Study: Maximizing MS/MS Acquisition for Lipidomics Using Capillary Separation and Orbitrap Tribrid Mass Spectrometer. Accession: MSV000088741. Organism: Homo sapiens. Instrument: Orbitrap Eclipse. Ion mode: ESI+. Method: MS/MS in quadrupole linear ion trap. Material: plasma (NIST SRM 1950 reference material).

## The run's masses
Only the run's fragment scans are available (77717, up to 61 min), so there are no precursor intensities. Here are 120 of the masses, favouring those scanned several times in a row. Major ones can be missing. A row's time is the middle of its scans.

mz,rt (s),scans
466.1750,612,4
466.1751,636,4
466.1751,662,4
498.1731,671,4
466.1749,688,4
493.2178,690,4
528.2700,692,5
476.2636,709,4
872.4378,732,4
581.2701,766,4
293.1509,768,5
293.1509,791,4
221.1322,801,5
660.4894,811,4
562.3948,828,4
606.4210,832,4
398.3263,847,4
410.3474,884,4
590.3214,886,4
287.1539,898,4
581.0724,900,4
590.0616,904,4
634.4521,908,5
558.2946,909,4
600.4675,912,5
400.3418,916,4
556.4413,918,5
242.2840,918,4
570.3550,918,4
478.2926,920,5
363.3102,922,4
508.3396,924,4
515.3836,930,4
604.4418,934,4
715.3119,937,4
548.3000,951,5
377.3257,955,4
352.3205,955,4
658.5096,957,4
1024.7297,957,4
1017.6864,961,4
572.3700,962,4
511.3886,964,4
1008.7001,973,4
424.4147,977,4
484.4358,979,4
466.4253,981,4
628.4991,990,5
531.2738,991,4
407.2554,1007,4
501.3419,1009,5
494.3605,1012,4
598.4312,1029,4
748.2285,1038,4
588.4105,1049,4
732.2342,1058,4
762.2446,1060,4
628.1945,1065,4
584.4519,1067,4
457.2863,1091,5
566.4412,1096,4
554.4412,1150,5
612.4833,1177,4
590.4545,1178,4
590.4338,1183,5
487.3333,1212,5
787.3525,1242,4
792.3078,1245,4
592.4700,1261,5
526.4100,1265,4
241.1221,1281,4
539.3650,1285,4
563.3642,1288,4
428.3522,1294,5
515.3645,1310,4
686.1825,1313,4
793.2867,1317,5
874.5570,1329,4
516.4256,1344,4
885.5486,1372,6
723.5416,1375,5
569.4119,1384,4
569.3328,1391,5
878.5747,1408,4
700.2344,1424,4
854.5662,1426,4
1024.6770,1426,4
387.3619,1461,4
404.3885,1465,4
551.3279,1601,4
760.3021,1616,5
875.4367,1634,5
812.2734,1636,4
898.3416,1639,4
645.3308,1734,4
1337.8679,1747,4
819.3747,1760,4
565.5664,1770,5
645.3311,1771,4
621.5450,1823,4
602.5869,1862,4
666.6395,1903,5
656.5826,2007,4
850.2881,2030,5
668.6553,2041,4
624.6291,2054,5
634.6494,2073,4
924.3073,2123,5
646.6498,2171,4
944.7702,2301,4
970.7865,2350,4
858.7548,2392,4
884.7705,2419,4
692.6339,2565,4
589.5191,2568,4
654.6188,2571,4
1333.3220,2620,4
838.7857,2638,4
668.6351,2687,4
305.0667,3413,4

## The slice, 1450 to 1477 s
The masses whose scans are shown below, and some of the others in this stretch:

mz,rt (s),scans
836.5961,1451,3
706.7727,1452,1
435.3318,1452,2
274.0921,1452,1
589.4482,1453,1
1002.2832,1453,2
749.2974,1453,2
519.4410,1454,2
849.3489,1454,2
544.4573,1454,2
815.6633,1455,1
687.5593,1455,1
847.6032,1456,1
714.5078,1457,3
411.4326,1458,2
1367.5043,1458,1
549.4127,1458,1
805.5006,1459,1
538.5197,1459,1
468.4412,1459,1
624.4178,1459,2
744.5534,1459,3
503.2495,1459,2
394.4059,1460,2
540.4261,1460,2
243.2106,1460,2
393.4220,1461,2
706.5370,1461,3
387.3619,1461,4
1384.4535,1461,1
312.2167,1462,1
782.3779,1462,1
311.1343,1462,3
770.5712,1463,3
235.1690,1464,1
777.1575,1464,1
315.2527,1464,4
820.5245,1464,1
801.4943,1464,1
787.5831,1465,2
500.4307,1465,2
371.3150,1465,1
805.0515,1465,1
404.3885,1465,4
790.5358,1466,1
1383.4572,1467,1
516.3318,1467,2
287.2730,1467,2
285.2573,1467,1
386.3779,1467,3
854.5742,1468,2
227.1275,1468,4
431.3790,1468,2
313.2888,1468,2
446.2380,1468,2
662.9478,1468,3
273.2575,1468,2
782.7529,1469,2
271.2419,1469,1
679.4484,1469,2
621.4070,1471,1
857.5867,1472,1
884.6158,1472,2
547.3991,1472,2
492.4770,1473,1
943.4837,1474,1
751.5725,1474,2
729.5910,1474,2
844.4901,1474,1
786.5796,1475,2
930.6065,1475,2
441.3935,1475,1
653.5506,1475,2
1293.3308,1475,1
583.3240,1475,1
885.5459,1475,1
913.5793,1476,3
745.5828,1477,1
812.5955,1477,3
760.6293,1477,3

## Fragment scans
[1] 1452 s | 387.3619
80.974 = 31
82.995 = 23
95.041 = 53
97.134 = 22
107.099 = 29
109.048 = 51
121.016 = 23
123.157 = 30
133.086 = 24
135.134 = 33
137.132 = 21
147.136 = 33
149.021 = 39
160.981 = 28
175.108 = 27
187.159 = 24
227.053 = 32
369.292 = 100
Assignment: Not annotated.

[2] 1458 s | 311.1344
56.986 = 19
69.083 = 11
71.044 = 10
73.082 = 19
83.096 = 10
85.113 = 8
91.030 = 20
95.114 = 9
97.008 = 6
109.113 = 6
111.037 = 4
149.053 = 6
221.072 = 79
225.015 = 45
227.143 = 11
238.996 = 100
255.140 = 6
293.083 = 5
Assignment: Likely siloxane background ion. This scan alone may not settle the call. Confidence 0.93.

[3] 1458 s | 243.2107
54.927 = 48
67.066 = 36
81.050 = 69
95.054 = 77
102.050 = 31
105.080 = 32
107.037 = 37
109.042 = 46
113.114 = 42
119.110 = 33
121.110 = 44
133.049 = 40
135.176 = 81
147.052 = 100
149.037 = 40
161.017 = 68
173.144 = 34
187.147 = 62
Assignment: Ion formula C18H27+; adduct and structure open. This scan alone may not settle the call. Some main peaks are unassigned, so the spectrum may be mixed.

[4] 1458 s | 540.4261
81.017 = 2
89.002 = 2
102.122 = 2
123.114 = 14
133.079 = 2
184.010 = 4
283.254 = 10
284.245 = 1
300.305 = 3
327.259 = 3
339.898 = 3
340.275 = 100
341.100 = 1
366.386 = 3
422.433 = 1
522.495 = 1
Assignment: Ion formula probably C31H58NO6+. This scan alone may not settle the call. Some main peaks are unassigned, so the spectrum may be mixed.

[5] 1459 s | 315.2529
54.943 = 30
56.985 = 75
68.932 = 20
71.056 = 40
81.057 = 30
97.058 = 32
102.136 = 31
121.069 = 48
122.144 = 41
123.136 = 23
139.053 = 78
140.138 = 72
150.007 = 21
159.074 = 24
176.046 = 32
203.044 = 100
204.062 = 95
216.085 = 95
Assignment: Ion formula C18H35O4+; adduct and structure open. This scan alone may not settle the call. Some main peaks are unassigned, so the spectrum may be mixed.

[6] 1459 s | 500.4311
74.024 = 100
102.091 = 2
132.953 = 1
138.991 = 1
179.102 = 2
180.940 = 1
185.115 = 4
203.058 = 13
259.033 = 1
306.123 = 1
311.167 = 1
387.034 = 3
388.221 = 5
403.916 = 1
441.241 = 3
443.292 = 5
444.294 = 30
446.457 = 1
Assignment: Tentative formulas, best first: C29H58NO5+, score 0.13.

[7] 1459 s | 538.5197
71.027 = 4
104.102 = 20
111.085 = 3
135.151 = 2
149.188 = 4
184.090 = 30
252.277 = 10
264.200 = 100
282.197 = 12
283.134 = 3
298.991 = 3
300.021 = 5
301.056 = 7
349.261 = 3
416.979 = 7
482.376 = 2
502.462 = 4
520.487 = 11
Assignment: Ion formula C34H68NO3+; adduct and structure open. This scan alone may not settle the call. Some main peaks are unassigned, so the spectrum may be mixed.

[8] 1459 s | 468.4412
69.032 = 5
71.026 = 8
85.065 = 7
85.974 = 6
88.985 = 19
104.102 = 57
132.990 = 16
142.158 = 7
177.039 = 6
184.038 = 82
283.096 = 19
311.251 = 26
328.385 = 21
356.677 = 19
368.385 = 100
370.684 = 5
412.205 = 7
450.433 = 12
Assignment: Ion formula probably C29H58NO3+.

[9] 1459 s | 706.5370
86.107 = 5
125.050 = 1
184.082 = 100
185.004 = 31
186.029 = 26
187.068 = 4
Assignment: Ion formula C38H77NO8P+; adduct and structure open. This scan alone may not settle the call.

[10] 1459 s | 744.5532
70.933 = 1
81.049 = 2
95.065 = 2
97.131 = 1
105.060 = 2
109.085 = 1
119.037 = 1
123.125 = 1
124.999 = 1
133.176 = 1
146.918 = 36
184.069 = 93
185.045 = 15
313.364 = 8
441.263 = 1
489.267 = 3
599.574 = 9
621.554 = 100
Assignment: Ion formula C41H79NO8P+; adduct and structure open.

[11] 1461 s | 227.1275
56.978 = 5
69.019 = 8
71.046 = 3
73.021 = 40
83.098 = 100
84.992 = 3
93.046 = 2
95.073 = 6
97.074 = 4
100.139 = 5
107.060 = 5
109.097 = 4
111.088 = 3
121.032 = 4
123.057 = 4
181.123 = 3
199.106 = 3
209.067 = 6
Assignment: Ion formula C12H19O4+; adduct and structure open. This scan alone may not settle the call. Some main peaks are unassigned, so the spectrum may be mixed.

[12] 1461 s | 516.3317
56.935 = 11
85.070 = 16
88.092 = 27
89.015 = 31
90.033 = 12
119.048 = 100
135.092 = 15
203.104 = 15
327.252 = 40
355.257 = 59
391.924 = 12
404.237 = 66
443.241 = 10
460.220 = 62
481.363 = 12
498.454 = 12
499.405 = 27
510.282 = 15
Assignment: Ion formula probably C30H46NO6+.

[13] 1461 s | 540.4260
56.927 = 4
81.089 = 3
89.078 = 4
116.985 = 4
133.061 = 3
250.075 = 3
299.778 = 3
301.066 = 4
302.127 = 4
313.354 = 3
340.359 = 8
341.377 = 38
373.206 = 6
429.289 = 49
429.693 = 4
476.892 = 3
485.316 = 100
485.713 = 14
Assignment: Ion formula probably C31H58NO6+. This scan alone may not settle the call. Some main peaks are unassigned, so the spectrum may be mixed.

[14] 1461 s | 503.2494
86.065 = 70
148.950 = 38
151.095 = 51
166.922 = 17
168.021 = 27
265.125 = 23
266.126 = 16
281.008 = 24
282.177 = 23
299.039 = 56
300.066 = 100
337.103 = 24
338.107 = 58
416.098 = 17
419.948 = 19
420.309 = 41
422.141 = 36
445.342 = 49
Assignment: No confident match or formula.

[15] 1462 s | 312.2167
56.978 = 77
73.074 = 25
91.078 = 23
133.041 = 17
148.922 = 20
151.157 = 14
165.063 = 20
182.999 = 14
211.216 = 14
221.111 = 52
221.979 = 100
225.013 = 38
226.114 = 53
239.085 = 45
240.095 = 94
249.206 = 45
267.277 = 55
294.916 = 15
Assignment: Ion formula probably C17H30NO4+. Some main peaks are unassigned, so the spectrum may be mixed.

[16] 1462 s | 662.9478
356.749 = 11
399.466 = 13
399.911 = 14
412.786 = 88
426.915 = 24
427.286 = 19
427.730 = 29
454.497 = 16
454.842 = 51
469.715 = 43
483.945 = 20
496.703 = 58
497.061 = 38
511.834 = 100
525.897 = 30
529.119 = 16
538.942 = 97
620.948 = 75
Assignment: Likely inorganic or metal-containing ion. Confidence 0.65.

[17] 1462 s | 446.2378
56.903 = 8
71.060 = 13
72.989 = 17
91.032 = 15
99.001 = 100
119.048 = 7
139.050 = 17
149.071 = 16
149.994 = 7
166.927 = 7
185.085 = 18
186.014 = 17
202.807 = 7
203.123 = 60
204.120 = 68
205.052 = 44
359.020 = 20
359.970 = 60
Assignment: Unassigned.

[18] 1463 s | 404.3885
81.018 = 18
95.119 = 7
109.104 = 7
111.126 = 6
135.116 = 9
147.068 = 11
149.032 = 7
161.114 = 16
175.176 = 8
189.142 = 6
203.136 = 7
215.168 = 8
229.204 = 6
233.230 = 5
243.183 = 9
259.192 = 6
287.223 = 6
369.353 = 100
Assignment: Ion formula probably C27H50NO+.

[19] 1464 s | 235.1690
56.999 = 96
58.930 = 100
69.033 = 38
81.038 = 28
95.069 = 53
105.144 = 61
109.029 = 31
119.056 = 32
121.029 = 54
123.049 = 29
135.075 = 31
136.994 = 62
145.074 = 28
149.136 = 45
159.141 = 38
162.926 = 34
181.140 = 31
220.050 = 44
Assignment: Ion formula probably C15H23O2+. Some main peaks are unassigned, so the spectrum may be mixed.

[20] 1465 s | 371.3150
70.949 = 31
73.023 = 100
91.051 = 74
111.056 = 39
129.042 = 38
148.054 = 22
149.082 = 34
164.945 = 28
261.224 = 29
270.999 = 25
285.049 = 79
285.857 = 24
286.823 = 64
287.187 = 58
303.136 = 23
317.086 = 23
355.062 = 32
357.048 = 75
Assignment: Unknown.

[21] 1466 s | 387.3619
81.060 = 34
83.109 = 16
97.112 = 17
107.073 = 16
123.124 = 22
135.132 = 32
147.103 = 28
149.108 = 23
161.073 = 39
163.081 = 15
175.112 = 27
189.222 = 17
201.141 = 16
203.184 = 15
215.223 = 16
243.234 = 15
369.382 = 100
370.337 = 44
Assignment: Ion formula C27H47O+; adduct and structure open. This scan alone may not settle the call. Some main peaks are unassigned, so the spectrum may be mixed.

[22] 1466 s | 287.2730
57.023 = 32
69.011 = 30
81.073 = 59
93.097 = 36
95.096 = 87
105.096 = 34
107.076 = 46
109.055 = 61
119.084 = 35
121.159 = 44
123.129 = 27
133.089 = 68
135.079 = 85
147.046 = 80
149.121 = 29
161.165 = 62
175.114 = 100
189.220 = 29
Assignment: Ion formula C21H35+; adduct and structure open. This scan alone may not settle the call. Some main peaks are unassigned, so the spectrum may be mixed.

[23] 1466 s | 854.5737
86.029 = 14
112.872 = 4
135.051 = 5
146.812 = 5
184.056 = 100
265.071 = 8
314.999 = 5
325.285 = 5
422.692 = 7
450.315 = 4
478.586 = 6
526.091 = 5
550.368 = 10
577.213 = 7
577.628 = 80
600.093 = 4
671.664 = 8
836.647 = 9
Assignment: Ion formula probably C43H85NO13P+. This ion alone may not settle the call.

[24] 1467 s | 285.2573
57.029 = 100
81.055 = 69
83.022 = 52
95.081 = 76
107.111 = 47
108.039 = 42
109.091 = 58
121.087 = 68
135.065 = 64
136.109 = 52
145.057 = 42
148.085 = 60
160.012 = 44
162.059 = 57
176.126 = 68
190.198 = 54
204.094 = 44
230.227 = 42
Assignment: No annotation.

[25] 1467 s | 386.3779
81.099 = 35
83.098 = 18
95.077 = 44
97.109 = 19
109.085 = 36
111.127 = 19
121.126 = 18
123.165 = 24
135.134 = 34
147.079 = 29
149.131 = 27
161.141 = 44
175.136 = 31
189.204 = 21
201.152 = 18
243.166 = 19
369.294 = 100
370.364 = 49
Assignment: Ion formula C27H48N+; adduct and structure open. This scan alone may not settle the call. Some main peaks are unassigned, so the spectrum may be mixed.

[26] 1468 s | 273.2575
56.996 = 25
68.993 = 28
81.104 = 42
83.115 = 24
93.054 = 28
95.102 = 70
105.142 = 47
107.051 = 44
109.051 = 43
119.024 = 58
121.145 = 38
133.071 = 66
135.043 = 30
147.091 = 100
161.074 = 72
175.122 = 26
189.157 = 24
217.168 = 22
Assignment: Unassigned.

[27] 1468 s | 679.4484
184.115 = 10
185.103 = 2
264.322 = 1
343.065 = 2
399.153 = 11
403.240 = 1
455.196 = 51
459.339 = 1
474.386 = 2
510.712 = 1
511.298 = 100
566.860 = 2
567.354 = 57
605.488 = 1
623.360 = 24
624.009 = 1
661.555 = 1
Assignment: Ion formula probably C42H64O5P+. This scan alone may not settle the call.

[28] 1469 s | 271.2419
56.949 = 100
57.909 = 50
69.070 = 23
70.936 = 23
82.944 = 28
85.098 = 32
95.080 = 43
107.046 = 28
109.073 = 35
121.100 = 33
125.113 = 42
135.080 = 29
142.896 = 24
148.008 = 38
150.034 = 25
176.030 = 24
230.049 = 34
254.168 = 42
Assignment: Unknown.

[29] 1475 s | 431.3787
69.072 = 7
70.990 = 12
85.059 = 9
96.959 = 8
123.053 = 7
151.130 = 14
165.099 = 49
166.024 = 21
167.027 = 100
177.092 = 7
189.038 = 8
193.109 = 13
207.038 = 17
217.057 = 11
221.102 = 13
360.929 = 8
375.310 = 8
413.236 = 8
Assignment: No annotation.

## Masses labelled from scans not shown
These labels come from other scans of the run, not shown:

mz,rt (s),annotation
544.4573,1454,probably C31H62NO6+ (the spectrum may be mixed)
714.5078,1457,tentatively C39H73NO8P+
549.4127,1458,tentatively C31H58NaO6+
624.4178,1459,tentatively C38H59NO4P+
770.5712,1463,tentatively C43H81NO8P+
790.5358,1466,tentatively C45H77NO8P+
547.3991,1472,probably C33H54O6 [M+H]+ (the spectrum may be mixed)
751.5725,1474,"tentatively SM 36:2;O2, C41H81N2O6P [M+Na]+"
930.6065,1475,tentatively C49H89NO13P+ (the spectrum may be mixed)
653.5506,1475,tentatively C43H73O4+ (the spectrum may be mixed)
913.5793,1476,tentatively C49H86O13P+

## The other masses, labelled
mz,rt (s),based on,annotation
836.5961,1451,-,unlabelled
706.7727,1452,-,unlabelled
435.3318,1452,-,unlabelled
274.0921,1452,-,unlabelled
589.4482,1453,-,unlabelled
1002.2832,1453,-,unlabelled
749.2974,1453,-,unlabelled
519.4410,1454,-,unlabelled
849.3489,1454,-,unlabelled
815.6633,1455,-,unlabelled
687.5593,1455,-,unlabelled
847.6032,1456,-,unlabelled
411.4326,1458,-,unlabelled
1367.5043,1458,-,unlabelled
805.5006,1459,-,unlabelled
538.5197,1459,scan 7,probably C34H68NO3+ (the spectrum may be mixed)
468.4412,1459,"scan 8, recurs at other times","tentatively C29H58NO3+ (perhaps background, or a peak's tail)"
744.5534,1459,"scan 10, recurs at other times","probably C41H79NO8P+ (perhaps background, or a peak's tail)"
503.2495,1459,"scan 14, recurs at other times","unlabelled (perhaps background, or a peak's tail)"
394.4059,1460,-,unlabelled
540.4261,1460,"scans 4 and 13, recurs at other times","tentatively C31H58NO6+ (the spectrum may be mixed) (perhaps background, or a peak's tail)"
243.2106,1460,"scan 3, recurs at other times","probably C18H27+ (the spectrum may be mixed) (perhaps background, or a peak's tail)"
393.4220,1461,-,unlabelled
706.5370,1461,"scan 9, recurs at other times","probably C38H77NO8P+ (perhaps background, or a peak's tail)"
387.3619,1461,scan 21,probably C27H47O+ (the spectrum may be mixed)
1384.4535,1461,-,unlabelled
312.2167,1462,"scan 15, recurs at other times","tentatively C17H30NO4+ (the spectrum may be mixed) (perhaps background, or a peak's tail)"
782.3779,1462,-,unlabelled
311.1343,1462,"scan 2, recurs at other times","probably a siloxane background ion (perhaps background, or a peak's tail)"
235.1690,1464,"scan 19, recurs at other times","tentatively C15H23O2+ (the spectrum may be mixed) (perhaps background, or a peak's tail)"
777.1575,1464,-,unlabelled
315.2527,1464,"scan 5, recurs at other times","probably C18H35O4+ (the spectrum may be mixed) (perhaps background, or a peak's tail)"
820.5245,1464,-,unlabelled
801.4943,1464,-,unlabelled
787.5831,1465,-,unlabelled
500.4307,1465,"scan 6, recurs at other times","unlabelled (perhaps background, or a peak's tail)"
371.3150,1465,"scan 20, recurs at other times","unlabelled (perhaps background, or a peak's tail)"
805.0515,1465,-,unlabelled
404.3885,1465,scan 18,tentatively C27H50NO+
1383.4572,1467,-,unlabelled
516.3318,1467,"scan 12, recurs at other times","tentatively C30H46NO6+ (perhaps background, or a peak's tail)"
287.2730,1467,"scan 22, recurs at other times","probably C21H35+ (the spectrum may be mixed) (perhaps background, or a peak's tail)"
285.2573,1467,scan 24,unlabelled
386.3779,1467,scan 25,probably C27H48N+ (the spectrum may be mixed)
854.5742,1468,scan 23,tentatively C43H85NO13P+
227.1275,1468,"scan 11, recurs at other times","probably C12H19O4+ (the spectrum may be mixed) (perhaps background, or a peak's tail)"
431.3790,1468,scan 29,unlabelled
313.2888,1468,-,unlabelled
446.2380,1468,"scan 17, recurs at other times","unlabelled (perhaps background, or a peak's tail)"
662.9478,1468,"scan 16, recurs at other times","probably an inorganic or metal-containing ion (perhaps background, or a peak's tail)"
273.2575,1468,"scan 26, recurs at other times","unlabelled (perhaps background, or a peak's tail)"
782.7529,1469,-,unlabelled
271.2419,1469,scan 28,unlabelled
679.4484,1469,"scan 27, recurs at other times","tentatively C42H64O5P+ (perhaps background, or a peak's tail)"
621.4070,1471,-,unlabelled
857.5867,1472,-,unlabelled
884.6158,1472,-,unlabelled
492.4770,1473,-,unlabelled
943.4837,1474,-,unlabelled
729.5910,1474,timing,probably [M+H]+ of the molecule that gives 751.5725 (tentatively SM 36:2;O2)
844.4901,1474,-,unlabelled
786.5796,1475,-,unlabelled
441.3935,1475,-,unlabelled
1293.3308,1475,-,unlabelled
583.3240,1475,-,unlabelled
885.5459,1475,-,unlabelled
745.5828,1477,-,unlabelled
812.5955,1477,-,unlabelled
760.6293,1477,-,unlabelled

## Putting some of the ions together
- At 1474 s, 2 masses probably come from one molecule, tentatively SM 36:2;O2 (C41H81N2O6P): 751.5725 [M+Na]+ and 729.5910 [M+H]+.